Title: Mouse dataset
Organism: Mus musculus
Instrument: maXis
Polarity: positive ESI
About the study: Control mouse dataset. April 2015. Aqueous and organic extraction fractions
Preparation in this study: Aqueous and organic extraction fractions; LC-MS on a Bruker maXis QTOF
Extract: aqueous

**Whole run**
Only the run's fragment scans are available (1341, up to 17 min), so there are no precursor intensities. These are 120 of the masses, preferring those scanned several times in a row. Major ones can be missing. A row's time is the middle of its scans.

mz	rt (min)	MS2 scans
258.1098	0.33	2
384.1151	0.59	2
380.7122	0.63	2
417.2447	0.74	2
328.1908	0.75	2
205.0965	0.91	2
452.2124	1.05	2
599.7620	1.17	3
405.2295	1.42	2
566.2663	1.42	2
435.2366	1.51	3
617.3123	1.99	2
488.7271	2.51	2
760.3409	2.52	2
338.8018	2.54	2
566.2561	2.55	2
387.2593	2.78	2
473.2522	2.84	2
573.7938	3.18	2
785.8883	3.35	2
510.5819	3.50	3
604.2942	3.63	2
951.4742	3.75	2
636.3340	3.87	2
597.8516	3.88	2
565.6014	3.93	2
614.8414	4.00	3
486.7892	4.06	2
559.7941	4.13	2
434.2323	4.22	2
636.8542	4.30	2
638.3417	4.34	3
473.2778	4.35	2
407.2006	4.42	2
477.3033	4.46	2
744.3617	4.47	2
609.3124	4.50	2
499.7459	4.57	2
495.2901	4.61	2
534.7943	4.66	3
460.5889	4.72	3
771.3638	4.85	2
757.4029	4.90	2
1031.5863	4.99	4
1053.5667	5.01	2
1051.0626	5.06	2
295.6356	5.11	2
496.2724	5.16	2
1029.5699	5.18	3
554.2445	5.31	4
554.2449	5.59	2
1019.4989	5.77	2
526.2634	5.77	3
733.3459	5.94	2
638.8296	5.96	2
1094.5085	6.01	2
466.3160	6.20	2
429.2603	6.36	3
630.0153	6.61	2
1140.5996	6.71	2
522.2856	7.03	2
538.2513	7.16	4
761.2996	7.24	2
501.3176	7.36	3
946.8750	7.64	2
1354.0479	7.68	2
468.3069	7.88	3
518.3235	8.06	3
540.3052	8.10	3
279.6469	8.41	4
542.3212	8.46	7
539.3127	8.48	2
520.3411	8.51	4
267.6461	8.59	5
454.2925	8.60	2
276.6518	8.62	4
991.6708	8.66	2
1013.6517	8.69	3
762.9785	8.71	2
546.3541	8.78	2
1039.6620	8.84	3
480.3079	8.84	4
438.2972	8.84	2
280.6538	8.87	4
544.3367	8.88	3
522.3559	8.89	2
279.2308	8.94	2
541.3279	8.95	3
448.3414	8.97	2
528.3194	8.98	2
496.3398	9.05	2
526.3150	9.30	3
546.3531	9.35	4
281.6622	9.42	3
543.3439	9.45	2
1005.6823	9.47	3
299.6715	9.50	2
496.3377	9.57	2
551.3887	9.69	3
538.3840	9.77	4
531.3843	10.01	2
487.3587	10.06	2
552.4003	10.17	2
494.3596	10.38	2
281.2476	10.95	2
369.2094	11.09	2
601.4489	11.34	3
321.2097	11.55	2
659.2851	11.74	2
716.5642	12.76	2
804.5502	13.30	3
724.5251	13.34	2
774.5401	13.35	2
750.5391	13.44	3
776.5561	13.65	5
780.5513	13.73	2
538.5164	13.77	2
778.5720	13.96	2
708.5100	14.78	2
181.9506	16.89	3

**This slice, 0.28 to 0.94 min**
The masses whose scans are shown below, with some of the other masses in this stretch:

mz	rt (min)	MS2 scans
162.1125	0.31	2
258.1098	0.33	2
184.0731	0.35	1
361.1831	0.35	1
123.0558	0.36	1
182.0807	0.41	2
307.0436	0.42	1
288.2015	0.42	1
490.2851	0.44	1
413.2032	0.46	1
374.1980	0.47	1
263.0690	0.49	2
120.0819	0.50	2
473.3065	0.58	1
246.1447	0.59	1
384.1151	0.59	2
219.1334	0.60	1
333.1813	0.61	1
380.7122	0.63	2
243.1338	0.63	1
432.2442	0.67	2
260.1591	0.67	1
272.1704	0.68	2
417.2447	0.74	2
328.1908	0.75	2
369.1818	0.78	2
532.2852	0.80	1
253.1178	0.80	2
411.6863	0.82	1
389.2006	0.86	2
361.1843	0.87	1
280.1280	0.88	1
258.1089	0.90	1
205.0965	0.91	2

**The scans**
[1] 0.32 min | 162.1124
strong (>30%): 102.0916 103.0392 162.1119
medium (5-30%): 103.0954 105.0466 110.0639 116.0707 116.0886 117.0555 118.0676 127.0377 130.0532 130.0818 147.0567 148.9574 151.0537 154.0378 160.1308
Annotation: The ion is C7H16NO3+.

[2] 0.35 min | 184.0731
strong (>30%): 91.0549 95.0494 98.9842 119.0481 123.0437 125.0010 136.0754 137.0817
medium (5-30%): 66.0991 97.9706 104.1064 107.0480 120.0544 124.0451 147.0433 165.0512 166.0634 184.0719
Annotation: The ion is C5H15NO4P+. Possibly formed in the source. (p = 0.99).
Assigned peaks:
184.0719: C5H15NO4P+ precursor
166.0634: C5H13NO3P+ (H2O lost)
125.0010: C2H6O4P+ (C3H9N lost)
104.1064: C5H14NO+ (HPO3 lost)
98.9842: H4O4P+ (C5H11N lost)

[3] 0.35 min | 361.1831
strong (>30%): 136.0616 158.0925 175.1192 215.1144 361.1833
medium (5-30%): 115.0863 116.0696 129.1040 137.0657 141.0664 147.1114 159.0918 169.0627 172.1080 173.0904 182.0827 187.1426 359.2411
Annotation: C13H25N6O6+; most likely C13H24N6O6 as [M+H]+. No structure assigned. (p = 0.89).
Assigned peaks:
361.1833: C13H25N6O6+ precursor
215.1144: C8H15N4O3+ (C5H10N2O3 lost)
182.0827: C9H12NO3+ (C4H13N5O3 lost)
175.1192: C6H15N4O2+ (C7H10N2O4 lost)
172.1080: C7H14N3O2+ (C6H11N3O4 lost)
159.0918: C10H11N2+
158.0925: C6H12N3O2+
141.0664: C6H9N2O2+
116.0696: C5H10NO2+
115.0863: C5H11N2O+

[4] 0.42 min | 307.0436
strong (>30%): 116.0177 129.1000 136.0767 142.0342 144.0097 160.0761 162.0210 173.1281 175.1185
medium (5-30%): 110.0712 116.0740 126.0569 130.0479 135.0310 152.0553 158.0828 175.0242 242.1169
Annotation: Best ion formula, uncertain: C10H12KN4O5+. This ion alone may not settle the call. Some main peaks are unassigned, so the spectrum may be mixed.

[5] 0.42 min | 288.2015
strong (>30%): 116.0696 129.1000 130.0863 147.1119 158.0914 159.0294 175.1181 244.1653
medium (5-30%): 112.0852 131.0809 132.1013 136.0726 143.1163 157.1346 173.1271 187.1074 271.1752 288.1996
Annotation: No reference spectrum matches. Formula: undetermined. Neutral losses: NH3 to 271.1752.

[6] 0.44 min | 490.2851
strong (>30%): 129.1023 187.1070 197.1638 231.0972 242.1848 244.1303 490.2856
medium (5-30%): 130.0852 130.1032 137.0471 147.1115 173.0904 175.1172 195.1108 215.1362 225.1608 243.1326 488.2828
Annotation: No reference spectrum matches. Formula: undetermined. Low-mass fragments fit 147.1115 C6H15N2O2+.

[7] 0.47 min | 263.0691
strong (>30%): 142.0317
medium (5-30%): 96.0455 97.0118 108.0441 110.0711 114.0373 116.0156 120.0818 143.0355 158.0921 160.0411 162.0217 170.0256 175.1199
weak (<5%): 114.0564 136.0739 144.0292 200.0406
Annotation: C9H15N2O5S+; most likely C9H14N2O5S as [M+H]+. No structure assigned. (p = 0.81). Likely class: Carboxylic acids and derivatives.
Assigned peaks:
170.0256: C7H8NO2S+ (C2H7NO3 lost)
162.0217: C5H8NO3S+ (C4H7NO2 lost)
160.0411: C6H10NO2S+ (C3H5NO3 lost)
144.0292: C5H6NO4+ (C4H9NOS lost)
142.0317: C6H8NOS+ (C3H7NO4 lost)
136.0739: C8H10NO+ (CH5NO4S lost)
116.0156: C4H6NOS+ (C5H9NO4 lost)
114.0564: C5H8NO2+ (C4H7NO3S lost)
114.0373: C5H8NS+ (C4H7NO5 lost)
108.0441: C6H6NO+ (C3H9NO4S lost)
96.0455: C5H6NO+ (C4H9NO4S lost)

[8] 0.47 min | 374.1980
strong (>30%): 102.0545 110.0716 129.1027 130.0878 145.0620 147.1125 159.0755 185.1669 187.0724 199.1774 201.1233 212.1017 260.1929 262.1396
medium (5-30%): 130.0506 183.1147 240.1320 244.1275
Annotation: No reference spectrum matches. Formula: undetermined. Low-mass fragments fit 130.0878 C6H12NO2+, 102.0545 C4H8NO2+.

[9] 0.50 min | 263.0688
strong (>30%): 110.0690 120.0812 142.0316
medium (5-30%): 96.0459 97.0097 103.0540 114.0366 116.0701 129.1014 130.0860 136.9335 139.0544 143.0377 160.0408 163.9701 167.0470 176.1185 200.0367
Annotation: C9H15N2O5S+; most likely C9H14N2O5S as [M+H]+. No structure assigned. (p = 0.78). Likely class: Carboxylic acids and derivatives. This scan alone may not settle the call.
Assigned peaks:
200.0367: C8H10NO3S+ (CH5NO2 lost)
167.0470: C4H11N2O3S+ (C5H4O2 lost)
142.0316: C6H8NOS+ (C3H7NO4 lost)
139.0544: C3H11N2O2S+ (C6H4O3 lost)
130.0860: C6H12NO2+ (C3H3NO3S lost)
116.0701: C5H10NO2+ (C4H5NO3S lost)
114.0366: C5H8NS+ (C4H7NO5 lost)
103.0540: C8H7+
97.0097: C5H5S+ (C4H10N2O5 lost)
96.0459: C5H6NO+ (C4H9NO4S lost)

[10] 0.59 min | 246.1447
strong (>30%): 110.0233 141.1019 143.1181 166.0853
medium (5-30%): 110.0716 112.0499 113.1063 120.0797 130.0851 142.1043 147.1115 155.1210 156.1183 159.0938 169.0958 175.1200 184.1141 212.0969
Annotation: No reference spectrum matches. Formula candidates: C10H20N3O4+ 0.73. If right, neutral C10H19N3O4, [M+H]+. If C10H20N3O4+: fragment formulas: 169.0958 C8H13N2O2+, 166.0853 C9H12NO2+, 147.1115 C6H15N2O2+, 143.1181 C7H15N2O+, 141.1019 C7H13N2O+, 130.0851 C6H12NO2+, 113.1063 C6H13N2+, 112.0499 C4H6N3O+, 110.0716 C5H8N3+, 110.0233 C5H4NO2+.

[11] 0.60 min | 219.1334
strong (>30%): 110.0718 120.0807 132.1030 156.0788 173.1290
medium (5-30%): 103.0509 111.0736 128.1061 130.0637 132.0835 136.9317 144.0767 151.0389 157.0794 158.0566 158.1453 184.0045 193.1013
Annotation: Best ion formula, uncertain: C9H19N2O4+. This scan alone may not settle the call.

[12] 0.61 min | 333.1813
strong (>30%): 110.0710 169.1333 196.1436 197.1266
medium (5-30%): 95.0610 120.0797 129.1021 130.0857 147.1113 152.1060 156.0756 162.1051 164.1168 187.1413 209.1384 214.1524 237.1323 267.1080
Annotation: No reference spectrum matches. Formula: undetermined. Low-mass fragments fit 147.1113 C6H15N2O2+, 95.0610 C5H7N2+.

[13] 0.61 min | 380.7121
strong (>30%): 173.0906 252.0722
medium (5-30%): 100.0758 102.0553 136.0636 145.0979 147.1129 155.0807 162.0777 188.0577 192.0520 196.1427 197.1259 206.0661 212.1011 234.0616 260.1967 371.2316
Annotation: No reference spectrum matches. Formula: undetermined. Low-mass fragments fit 102.0553 C4H8NO2+.

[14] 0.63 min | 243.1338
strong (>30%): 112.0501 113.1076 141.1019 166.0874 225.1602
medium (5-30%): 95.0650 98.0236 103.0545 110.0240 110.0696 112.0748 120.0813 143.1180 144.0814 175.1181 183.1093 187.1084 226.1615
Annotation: Best ion formula, uncertain: C11H19N2O4+. (p = 0.77).
Assigned peaks:
187.1084: C8H15N2O3+ (C3H4O lost)
166.0874: C9H12NO2+ (C2H7NO2 lost)
144.0814: C10H10N+
143.1180: C7H15N2O+ (C4H4O3 lost)
141.1019: C7H13N2O+ (C4H6O3 lost)
113.1076: C6H13N2+ (C5H6O4 lost)
112.0748: C6H10NO+ (C5H9NO3 lost)
110.0240: C5H4NO2+ (C6H15NO2 lost)
103.0545: C8H7+
98.0236: C4H4NO2+ (C7H15NO2 lost)

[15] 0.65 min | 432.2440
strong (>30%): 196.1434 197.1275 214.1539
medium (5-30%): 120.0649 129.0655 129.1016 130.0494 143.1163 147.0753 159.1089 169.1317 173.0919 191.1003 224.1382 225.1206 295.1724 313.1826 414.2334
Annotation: C18H34N5O7+; most likely C18H33N5O7 as [M+H]+. No structure assigned. This scan alone may not settle the call. (p = 0.89).
Assigned peaks:
414.2334: C18H32N5O6+ (H2O lost)
295.1724: C13H27O7+ (C5H7N5 lost)
224.1382: C11H18N3O2+
214.1539: C10H20N3O2+
197.1275: C10H17N2O2+
196.1434: C10H18N3O+
173.0919: C7H13N2O3+
147.0753: C5H11N2O3+
130.0494: C5H8NO3+
129.0655: C5H9N2O2+
120.0649: C4H10NO3+
Chance of each structure for C18H33N5O7 [M+H]+:
CC(C)CC(NC(=O)C(N)CCC(N)=O)C(=O)NC(C)C(=O)NC(C(=O)O)C(C)O (in silico): 0.10
CCC(C)C(NC(=O)C(N)CCC(N)=O)C(=O)NC(C)C(=O)NC(C(=O)O)C(C)O (in silico): 0.05
other: 0.85

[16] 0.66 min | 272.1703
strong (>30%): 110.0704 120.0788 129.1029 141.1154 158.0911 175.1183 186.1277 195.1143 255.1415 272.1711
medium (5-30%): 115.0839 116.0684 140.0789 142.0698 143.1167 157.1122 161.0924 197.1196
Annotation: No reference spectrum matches. Formula: undetermined.

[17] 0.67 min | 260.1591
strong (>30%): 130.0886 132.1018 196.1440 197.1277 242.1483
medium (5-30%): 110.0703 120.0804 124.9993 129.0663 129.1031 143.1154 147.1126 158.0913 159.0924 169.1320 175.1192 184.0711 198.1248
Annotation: Best ion formula, uncertain: C11H22N3O4+. This scan alone may not settle the call. (p = 0.82).
Assigned peaks:
242.1483: C11H20N3O3+ (H2O lost)
197.1277: C10H17N2O2+ (CH5NO2 lost)
196.1440: C10H18N3O+ (CH2O2 + H2O lost)
169.1320: C9H17N2O+ (C2H5NO3 lost)
159.0924: C10H11N2+
158.0913: C6H12N3O2+ (C5H10O2 lost)
147.1126: C6H15N2O2+ (C5H7NO2 lost)
132.1018: C6H14NO2+ (C5H8N2O2 lost)
129.0663: C5H9N2O2+ (C6H13NO2 lost)
124.9993: C4HN2O3+
110.0703: C5H8N3+ (C6H14O4 lost)

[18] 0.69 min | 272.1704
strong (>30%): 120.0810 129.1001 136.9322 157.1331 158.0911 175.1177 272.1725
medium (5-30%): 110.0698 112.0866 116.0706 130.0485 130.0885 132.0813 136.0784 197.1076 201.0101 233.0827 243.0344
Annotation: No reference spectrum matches. Formula: undetermined. Low-mass fragments fit 116.0706 C5H10NO2+.

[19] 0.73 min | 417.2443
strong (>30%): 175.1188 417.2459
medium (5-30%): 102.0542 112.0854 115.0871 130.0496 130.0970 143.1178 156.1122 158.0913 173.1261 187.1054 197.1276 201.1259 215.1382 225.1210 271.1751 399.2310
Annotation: Best ion formula, uncertain: C17H33N6O6+. (p = 0.61).
Assigned peaks:
417.2459: C17H33N6O6+ precursor
399.2310: C17H31N6O5+ (H2O lost)
271.1751: C12H23N4O3+ (C5H10N2O3 lost)
215.1382: C10H19N2O3+
197.1276: C10H17N2O2+
175.1188: C6H15N4O2+
158.0913: C6H12N3O2+
156.1122: C7H14N3O+
143.1178: C7H15N2O+
130.0970: C5H12N3O+
130.0496: C5H8NO3+
115.0871: C5H11N2O+
112.0854: C5H10N3+
102.0542: C4H8NO2+

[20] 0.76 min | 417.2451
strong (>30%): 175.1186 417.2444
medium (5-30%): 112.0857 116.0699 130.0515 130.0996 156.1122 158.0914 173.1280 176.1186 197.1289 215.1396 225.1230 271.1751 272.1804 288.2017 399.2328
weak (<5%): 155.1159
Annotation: C17H33N6O6+; most likely C17H32N6O6 as [M+H]+. No structure assigned. (p = 0.89). Likely class: Polypeptides.
Assigned peaks:
417.2444: C17H33N6O6+ precursor
399.2328: C17H31N6O5+ (H2O lost)
288.2017: C12H26N5O3+ (C5H7NO3 lost)
271.1751: C12H23N4O3+ (C5H10N2O3 lost)
225.1230: C11H17N2O3+ (C6H16N4O3 lost)
215.1396: C10H19N2O3+
197.1289: C10H17N2O2+
176.1186: C10H14N3+
175.1186: C6H15N4O2+
173.1280: C8H17N2O2+
158.0914: C6H12N3O2+
156.1122: C7H14N3O+
116.0699: C5H10NO2+
112.0857: C5H10N3+

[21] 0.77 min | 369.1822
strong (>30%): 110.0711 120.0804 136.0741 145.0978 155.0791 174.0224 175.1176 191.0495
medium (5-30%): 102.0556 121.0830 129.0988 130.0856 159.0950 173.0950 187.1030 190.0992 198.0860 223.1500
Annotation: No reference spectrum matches. Formula: undetermined. Low-mass fragments fit 102.0556 C4H8NO2+.

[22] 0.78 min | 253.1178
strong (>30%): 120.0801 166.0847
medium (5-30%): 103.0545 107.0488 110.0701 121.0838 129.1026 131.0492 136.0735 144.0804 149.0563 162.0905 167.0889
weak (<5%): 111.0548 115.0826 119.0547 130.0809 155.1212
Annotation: [M+H]+ of C12H16N2O4; a weak lead is Ser-phe, NC(CO)C(=O)NC(Cc1ccccc1)C(=O)O or something close to it. (p = 0.63). Likely class: Carboxylic acids and derivatives.
Assigned peaks:
166.0847: C9H12NO2+ (C3H5NO2 lost)
162.0905: C10H12NO+ (C2H5NO3 lost)
149.0563: C4H9N2O4+ (C8H8 lost)
144.0804: C10H10N+ (C2H7NO4 lost)
131.0492: C9H7O+ (C3H10N2O3 lost)
111.0548: C5H7N2O+ (C7H10O3 lost)
107.0488: C7H7O+ (C5H10N2O3 lost)
103.0545: C8H7+ (C4H10N2O4 lost)

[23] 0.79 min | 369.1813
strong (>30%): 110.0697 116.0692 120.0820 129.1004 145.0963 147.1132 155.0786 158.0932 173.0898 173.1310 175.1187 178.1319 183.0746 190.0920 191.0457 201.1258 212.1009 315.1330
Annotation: Best ion formula, uncertain: C21H25N2O4+. (p = 0.52).
Assigned peaks:
315.1330: C17H19N2O4+ (C4H6 lost)
201.1258: C14H17O+ (C7H8N2O3 lost)
191.0457: C9H7N2O3+ (C12H18O lost)
183.0746: C8H11N2O3+ (C13H14O lost)
173.1310: C13H17+ (C8H8N2O4 lost)
147.1132: C6H15N2O2+
145.0963: C6H13N2O2+
116.0692: C5H10NO2+

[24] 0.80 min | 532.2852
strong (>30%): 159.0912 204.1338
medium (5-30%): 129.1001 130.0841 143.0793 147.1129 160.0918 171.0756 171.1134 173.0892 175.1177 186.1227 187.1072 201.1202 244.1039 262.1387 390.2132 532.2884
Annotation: [M+H]+ of C25H37N7O6; a weak lead is CC(N)C(=O)NC(C)C(=O)NC(Cc1c[nH]c2ccccc12)C(=O)NCC(=O)NC(CCCCN)C(=O)O or something close to it. This scan alone may not settle the call. (p = 0.62).
Assigned peaks:
532.2884: C25H38N7O6+ precursor
244.1039: C8H14N5O4+
204.1338: C8H18N3O3+
187.1072: C8H15N2O3+
186.1227: C8H16N3O2+
175.1177: C6H15N4O2+
171.1134: C8H15N2O2+
171.0756: C7H11N2O3+
159.0912: C10H11N2+
147.1129: C6H15N2O2+

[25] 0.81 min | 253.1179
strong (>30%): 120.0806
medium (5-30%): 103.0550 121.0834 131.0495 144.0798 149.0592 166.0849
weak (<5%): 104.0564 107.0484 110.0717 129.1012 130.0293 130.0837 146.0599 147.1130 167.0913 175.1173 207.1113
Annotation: [M+H]+ of C12H16N2O4; a weak lead is Ser-phe, NC(CO)C(=O)NC(Cc1ccccc1)C(=O)O or something close to it. (p = 0.65). Likely class: Carboxylic acids and derivatives.
Assigned peaks:
166.0849: C9H12NO2+ (C3H5NO2 lost)
149.0592: C9H9O2+ (C3H8N2O2 lost)
144.0798: C10H10N+ (C2H7NO4 lost)
131.0495: C9H7O+ (C3H10N2O3 lost)
103.0550: C8H7+ (C4H10N2O4 lost)

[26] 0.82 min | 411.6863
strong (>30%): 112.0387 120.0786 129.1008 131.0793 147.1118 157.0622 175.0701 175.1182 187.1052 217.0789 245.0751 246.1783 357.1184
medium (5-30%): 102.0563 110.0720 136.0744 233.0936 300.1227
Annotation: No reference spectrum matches. Formula: undetermined. Low-mass fragments fit 102.0563 C4H8NO2+.

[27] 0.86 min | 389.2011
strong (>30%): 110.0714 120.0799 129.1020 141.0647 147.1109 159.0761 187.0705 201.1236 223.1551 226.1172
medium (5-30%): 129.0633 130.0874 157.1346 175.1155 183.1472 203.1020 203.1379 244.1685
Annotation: C16H29N4O7+; most likely C16H28N4O7 as [M+H]+. No structure assigned. This scan alone may not settle the call. (p = 0.80).
Assigned peaks:
226.1172: C10H16N3O3+ (C6H13NO4 lost)
203.1379: C9H19N2O3+ (C7H10N2O4 lost)
203.1020: C8H15N2O4+ (C8H14N2O3 lost)
201.1236: C9H17N2O3+ (C7H12N2O4 lost)
187.0705: C7H11N2O4+
183.1472: C10H19N2O+
159.0761: C6H11N2O3+
157.1346: C8H17N2O+
141.0647: C6H9N2O2+
130.0874: C6H12NO2+
110.0714: C5H8N3+
Chance of each structure for C16H28N4O7 [M+H]+:
Glu-Gln-Leu, CC(C)CC(NC(=O)C(CCC(N)=O)NC(=O)C(N)CCC(=O)O)C(=O)O: 0.14
Gln-Glu-Ile, CCC(C)C(NC(=O)C(CCC(=O)O)NC(=O)C(N)CCC(N)=O)C(=O)O: 0.04
Gln-Glu-Leu, CC(C)CC(NC(=O)C(CCC(=O)O)NC(=O)C(N)CCC(N)=O)C(=O)O: 0.03
Glu-Gln-Ile, CCC(C)C(NC(=O)C(CCC(N)=O)NC(=O)C(N)CCC(=O)O)C(=O)O: 0.03
other: 0.76

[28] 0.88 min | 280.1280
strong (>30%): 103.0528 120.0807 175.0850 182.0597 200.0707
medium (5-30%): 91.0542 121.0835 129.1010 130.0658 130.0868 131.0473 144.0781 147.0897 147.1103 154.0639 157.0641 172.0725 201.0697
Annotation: Likely asparaginyl-phenylalanine, NC(=O)CC(N)C(=O)NC(Cc1ccccc1)C(=O)O or a close isomer (C13H17N3O4, [M+H]+). (p = 0.77). Likely class: Carboxylic acids and derivatives.
Assigned peaks:
200.0707: C12H10NO2+
182.0597: C12H8NO+
175.0850: C10H11N2O+ (C3H7NO3 lost)
172.0725: C6H10N3O3+ (C7H8O lost)
157.0641: C11H9O+ (C2H9N3O3 lost)
154.0639: C11H8N+
130.0868: C6H12NO2+ (C7H6N2O2 lost)
130.0658: C9H8N+ (C4H10N2O4 lost)
103.0528: C8H7+ (C5H11N3O4 lost)
91.0542: C7H7+ (C6H11N3O4 lost)

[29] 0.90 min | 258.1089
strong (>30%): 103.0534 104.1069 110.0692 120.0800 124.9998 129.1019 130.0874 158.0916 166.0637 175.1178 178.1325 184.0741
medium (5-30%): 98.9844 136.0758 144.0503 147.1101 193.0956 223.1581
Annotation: Best ion formula, uncertain: C8H21NO6P+. (p = 0.89).
Assigned peaks:
184.0741: C5H15NO4P+ (C3H6O2 lost)
166.0637: C5H13NO3P+ (C3H8O3 lost)
136.0758: C8H10NO+
130.0874: C6H12NO2+
124.9998: C2H6O4P+ (C6H15NO2 lost)
104.1069: C5H14NO+ (C3H7O5P lost)
103.0534: C8H7+
98.9844: H4O4P+ (C8H17NO2 lost)

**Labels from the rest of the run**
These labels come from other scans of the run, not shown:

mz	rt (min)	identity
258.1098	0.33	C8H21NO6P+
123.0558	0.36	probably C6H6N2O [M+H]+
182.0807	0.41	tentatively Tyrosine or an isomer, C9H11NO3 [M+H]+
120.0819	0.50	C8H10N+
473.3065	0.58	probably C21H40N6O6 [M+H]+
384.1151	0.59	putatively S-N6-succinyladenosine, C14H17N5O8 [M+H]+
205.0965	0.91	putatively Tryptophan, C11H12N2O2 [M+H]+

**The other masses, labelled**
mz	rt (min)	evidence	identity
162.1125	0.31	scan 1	probably C7H16NO3+
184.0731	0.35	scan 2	C5H15NO4P+
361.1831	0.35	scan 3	probably C13H24N6O6 [M+H]+
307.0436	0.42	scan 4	tentatively C10H12KN4O5+ (the spectrum may be mixed)
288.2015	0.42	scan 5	unassigned
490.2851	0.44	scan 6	unassigned
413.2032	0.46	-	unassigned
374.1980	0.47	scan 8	unassigned
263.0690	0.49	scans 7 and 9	probably C9H14N2O5S [M+H]+
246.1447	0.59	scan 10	unassigned
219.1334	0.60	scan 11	tentatively C9H19N2O4+
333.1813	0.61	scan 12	unassigned
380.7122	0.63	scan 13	unassigned
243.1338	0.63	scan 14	tentatively C11H19N2O4+
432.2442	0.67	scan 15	probably C18H33N5O7 [M+H]+
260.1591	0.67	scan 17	tentatively C11H22N3O4+
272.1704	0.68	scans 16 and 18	unassigned
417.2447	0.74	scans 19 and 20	probably C17H32N6O6 [M+H]+
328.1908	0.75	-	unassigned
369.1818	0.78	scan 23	tentatively C21H25N2O4+
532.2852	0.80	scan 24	tentatively CC(N)C(=O)NC(C)C(=O)NC(Cc1c[nH]c2ccccc12)C(=O)NCC(=O)NC(CCCCN)C(=O)O or an isomer, C25H37N7O6 [M+H]+
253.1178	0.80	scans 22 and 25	tentatively Ser-phe or an isomer, C12H16N2O4 [M+H]+
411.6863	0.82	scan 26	unassigned
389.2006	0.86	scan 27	probably C16H28N4O7 [M+H]+
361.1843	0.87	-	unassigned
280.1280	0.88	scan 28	likely asparaginyl-phenylalanine or an isomer, C13H17N3O4 [M+H]+
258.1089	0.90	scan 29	tentatively C8H21NO6P+